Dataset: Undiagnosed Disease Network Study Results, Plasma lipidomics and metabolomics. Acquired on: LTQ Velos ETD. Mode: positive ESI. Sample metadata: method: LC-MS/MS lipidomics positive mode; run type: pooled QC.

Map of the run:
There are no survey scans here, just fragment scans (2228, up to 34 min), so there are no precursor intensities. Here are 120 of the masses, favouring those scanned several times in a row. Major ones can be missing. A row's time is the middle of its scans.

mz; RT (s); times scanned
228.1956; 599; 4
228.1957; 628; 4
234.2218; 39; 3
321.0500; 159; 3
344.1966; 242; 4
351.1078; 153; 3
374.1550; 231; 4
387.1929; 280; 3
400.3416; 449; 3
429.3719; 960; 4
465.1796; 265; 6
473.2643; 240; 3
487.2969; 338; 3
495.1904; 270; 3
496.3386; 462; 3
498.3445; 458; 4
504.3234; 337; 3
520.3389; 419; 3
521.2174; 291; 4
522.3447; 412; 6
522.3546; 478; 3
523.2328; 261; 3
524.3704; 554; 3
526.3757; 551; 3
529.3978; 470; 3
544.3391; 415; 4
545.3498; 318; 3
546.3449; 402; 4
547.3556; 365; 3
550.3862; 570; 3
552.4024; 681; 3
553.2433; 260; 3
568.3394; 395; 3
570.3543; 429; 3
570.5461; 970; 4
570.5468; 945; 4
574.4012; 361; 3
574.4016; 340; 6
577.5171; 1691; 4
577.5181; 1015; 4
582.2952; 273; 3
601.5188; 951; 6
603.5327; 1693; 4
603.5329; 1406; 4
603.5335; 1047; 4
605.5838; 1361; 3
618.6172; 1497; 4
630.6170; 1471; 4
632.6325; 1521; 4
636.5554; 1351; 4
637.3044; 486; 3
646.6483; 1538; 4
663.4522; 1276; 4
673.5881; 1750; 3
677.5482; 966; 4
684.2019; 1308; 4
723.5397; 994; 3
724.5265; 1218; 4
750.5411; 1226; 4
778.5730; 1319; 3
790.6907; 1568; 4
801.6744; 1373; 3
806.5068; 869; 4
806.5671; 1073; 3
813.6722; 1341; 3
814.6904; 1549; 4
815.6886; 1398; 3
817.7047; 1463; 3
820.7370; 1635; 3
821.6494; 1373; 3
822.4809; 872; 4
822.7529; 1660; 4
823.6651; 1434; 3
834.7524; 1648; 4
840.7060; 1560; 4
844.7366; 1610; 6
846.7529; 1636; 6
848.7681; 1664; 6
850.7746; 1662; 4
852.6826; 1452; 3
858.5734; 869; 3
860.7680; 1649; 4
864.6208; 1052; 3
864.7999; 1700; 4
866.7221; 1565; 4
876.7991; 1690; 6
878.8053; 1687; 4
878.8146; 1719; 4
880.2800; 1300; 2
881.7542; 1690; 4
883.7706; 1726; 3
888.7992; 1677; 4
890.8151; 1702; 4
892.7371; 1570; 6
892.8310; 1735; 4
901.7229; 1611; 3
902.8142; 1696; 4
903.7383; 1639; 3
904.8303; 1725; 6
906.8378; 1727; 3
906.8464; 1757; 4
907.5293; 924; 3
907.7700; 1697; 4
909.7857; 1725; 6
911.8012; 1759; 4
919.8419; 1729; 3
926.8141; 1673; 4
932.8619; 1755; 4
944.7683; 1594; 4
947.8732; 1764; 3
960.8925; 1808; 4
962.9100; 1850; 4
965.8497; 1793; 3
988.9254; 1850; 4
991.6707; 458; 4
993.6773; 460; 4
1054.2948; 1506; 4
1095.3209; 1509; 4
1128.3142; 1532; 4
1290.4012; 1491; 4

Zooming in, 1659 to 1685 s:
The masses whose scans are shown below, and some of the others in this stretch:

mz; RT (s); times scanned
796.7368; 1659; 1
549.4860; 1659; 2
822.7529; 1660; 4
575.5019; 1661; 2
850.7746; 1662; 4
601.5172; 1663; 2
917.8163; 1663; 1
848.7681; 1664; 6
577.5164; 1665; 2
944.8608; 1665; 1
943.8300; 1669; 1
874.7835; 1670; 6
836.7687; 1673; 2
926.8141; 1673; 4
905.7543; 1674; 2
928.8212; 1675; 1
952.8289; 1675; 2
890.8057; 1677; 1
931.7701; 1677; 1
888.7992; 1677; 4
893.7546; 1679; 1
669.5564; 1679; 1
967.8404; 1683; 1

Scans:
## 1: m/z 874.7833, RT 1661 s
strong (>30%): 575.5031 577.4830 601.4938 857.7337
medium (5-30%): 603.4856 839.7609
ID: Ion formula probably C55H104NO6+. Estimated probability 0.83. Class: Glycerolipids.
Peaks: 575.5031 = C37H67O4+ | 577.4830 = C36H65O5+ | 603.4856 = C37H65NO5+•

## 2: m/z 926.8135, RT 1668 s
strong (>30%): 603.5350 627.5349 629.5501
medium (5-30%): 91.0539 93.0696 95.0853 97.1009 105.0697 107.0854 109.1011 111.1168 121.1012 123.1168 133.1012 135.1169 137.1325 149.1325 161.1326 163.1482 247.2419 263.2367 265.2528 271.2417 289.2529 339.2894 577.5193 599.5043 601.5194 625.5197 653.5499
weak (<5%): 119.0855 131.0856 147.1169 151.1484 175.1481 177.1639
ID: Level 3: TG 56:5 | C59H104O6 | [M+NH4]+.
Peaks: 91.0539 = C7H7+ | 93.0696 = C7H9+ | 95.0853 = C7H11+ | 97.1009 = C7H13+ | 105.0697 = C8H9+ | 107.0854 = C8H11+ | 109.1011 = C8H13+ | 111.1168 = C8H15+ | 119.0855 = C9H11+ | 121.1012 = C9H13+ | 123.1168 = C9H15+ | 131.0856 = C10H11+ | 133.1012 = C10H13+ | 135.1169 = C10H15+ | 137.1325 = C10H17+ | 147.1169 = C11H15+ | 149.1325 = C11H17+ | 151.1484 = C11H19+ | 161.1326 = C12H17+ | 163.1482 = C12H19+ | 175.1481 = C13H19+ | 177.1639 = C13H21+ | 247.2419 = C18H31+ | 263.2367 = C18H31O+ | 265.2528 = C18H33O+ | 271.2417 = C20H31+ | 289.2529 = C20H33O+ | 339.2894 = C21H39O3+ | 577.5193 = C37H69O4+ | 599.5043 = C39H67O4+ | 601.5194 = C39H69O4+ | 603.5350 = C39H71O4+ | 625.5197 = C41H69O4+ | 627.5349 = C41H71O4+ | 629.5501 = C41H73O4+ | 653.5499 = C43H73O4+

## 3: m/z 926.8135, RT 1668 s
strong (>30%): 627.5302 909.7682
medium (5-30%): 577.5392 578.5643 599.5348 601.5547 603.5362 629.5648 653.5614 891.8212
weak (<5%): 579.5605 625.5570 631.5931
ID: Lipid: TG 56:5 (C59H104O6, [M+NH4]+).
Peaks: 578.5643 = C41H72N+ | 601.5547 = C40H73O3+ | 603.5362 = C39H71O4+ | 625.5570 = C42H73O3+

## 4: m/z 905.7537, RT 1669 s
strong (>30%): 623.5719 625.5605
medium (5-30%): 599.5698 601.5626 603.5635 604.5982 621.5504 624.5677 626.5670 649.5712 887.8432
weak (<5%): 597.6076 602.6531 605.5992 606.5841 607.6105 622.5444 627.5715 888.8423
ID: Ion formula probably C59H101O6+. A better scan would help confirm this.

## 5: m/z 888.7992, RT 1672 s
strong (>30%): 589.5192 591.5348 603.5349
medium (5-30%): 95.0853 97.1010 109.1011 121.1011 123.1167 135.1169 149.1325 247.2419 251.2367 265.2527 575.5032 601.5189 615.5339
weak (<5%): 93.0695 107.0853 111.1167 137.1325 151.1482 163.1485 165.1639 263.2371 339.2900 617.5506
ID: Lipid: TG 53:3 (C56H102O6, [M+NH4]+).
Peaks: 95.0853 = C7H11+ | 97.1010 = C7H13+ | 109.1011 = C8H13+ | 111.1167 = C8H15+ | 121.1011 = C9H13+ | 123.1167 = C9H15+ | 135.1169 = C10H15+ | 137.1325 = C10H17+ | 149.1325 = C11H17+ | 247.2419 = C18H31+ | 251.2367 = C17H31O+ | 263.2371 = C18H31O+ | 265.2527 = C18H33O+ | 339.2900 = C21H39O3+ | 575.5032 = C37H67O4+ | 589.5192 = C38H69O4+ | 591.5348 = C38H71O4+ | 601.5189 = C39H69O4+ | 603.5349 = C39H71O4+ | 615.5339 = C40H71O4+

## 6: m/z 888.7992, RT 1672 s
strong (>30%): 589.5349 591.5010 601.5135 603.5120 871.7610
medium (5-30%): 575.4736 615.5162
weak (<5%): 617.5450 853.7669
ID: Ion formula probably C56H106NO6+.

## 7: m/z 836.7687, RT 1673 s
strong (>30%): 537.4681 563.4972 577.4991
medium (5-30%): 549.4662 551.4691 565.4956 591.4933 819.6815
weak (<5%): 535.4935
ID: The ion is C52H102NO6+. A better scan would help confirm this. Much of the strong signal is not assigned to this ion.

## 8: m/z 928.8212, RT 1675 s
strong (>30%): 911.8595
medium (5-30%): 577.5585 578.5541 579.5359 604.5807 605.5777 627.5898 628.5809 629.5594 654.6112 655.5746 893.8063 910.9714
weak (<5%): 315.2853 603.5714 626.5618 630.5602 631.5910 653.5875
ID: The ion is C59H108NO6+. What was isolated is the M+2 isotope of that ion.

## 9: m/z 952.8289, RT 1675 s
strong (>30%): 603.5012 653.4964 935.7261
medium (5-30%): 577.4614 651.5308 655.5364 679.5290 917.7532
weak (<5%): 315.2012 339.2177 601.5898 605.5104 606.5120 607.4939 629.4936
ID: The ion is C61H110NO6+. A better scan would help confirm this. Much of the strong signal is not assigned to this ion.

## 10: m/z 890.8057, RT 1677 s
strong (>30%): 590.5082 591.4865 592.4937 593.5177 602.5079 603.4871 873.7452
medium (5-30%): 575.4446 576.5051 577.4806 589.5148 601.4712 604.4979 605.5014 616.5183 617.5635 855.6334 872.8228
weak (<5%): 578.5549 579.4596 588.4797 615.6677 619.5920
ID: Ion formula probably C56H106NO6+. What was isolated is the M+2 isotope of that ion.

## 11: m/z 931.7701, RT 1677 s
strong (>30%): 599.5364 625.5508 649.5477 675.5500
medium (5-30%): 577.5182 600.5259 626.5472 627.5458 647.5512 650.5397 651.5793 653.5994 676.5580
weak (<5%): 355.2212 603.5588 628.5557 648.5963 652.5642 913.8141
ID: Comes out with scan 2, and the two masses fit one molecule, C59H104O6, as [M+NH4]+ there and [M+Na]+ here. That would make the ion C59H104NaO6+.

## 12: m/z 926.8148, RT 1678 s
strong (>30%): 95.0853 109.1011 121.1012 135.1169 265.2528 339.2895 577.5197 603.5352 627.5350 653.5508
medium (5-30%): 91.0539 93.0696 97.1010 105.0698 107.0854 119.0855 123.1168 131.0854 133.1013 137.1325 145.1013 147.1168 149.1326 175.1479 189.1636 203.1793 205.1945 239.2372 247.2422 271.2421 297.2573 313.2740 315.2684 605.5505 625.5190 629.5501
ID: triacylglycerol; TG 56:5; C59H104O6; [M+NH4]+.
Peaks: 91.0539 = C7H7+ | 93.0696 = C7H9+ | 95.0853 = C7H11+ | 97.1010 = C7H13+ | 105.0698 = C8H9+ | 107.0854 = C8H11+ | 109.1011 = C8H13+ | 119.0855 = C9H11+ | 121.1012 = C9H13+ | 123.1168 = C9H15+ | 131.0854 = C10H11+ | 133.1013 = C10H13+ | 135.1169 = C10H15+ | 137.1325 = C10H17+ | 145.1013 = C11H13+ | 147.1168 = C11H15+ | 149.1326 = C11H17+ | 175.1479 = C13H19+ | 189.1636 = C14H21+ | 203.1793 = C15H23+ | 205.1945 = C15H25+ | 239.2372 = C16H31O+ | 247.2422 = C18H31+ | 265.2528 = C18H33O+ | 271.2421 = C20H31+ | 297.2573 = C22H33+ | 313.2740 = C19H37O3+ | 315.2684 = C22H35O+ | 339.2895 = C21H39O3+ | 577.5197 = C37H69O4+ | 603.5352 = C39H71O4+ | 605.5505 = C39H73O4+ | 625.5190 = C41H69O4+ | 627.5350 = C41H71O4+ | 629.5501 = C41H73O4+ | 653.5508 = C43H73O4+

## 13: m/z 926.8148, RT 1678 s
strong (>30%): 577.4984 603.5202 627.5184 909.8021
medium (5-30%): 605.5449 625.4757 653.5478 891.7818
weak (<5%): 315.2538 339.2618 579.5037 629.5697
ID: The ion is C59H108NO6+.

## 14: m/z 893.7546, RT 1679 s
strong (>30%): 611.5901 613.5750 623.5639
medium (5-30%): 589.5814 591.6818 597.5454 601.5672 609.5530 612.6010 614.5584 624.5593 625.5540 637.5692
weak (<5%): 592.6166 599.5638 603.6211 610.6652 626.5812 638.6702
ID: Comes out with scan 5, and the two masses fit one molecule, C56H102O6, as [M+NH4]+ there and [M+Na]+ here. That would make the ion C56H102NaO6+.

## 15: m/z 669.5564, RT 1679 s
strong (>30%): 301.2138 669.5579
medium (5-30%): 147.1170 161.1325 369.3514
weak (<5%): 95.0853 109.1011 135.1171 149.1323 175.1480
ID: A weak lead: CE 18:3, C45H74O2, [M+Na]+. Estimated probability 0.55.
Peaks: 147.1170 = C11H15+ | 161.1325 = C12H17+ | 301.2138 = C18H30NaO2+ | 369.3514 = C27H45+ | 669.5579 = C45H74NaO2+ precursor

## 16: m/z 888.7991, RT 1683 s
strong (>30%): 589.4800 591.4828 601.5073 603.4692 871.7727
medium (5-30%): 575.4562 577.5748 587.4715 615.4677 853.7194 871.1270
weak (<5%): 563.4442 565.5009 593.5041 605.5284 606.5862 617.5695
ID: Ion formula probably C56H106NO6+.

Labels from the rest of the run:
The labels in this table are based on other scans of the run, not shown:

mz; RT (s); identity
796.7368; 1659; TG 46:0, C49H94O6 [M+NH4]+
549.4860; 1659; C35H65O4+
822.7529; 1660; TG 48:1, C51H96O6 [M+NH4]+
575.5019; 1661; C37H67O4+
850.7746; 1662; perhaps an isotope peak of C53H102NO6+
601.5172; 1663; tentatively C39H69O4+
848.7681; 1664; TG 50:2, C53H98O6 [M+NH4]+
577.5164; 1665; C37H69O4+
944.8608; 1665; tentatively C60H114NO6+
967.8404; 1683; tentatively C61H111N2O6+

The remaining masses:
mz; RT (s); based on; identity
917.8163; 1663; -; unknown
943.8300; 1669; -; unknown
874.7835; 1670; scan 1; tentatively C55H104NO6+
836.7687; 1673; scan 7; probably C52H102NO6+ (the spectrum may be mixed)
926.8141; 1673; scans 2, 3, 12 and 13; TG 56:5, C59H104O6 [M+NH4]+
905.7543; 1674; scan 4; tentatively C59H101O6+
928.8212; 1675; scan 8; perhaps an isotope peak of C59H108NO6+
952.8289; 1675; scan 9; probably C61H110NO6+ (the spectrum may be mixed)
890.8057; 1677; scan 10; perhaps an isotope peak of C56H106NO6+
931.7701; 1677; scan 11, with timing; probably [M+Na]+ of the molecule that gives 926.8141 (TG 56:5)
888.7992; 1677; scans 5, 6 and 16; TG 53:3, C56H102O6 [M+NH4]+
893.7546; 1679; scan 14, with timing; probably [M+Na]+ of the molecule that gives 888.7992 (TG 53:3)
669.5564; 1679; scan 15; tentatively CE 18:3, C45H74O2 [M+Na]+

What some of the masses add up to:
- At 1673 s, 2 masses probably come from one molecule, TG 56:5 (C59H104O6): 926.8141 [M+NH4]+ and 931.7701 [M+Na]+.
- At 1677 s, 2 masses probably come from one molecule, TG 53:3 (C56H102O6): 888.7992 [M+NH4]+ and 893.7546 [M+Na]+.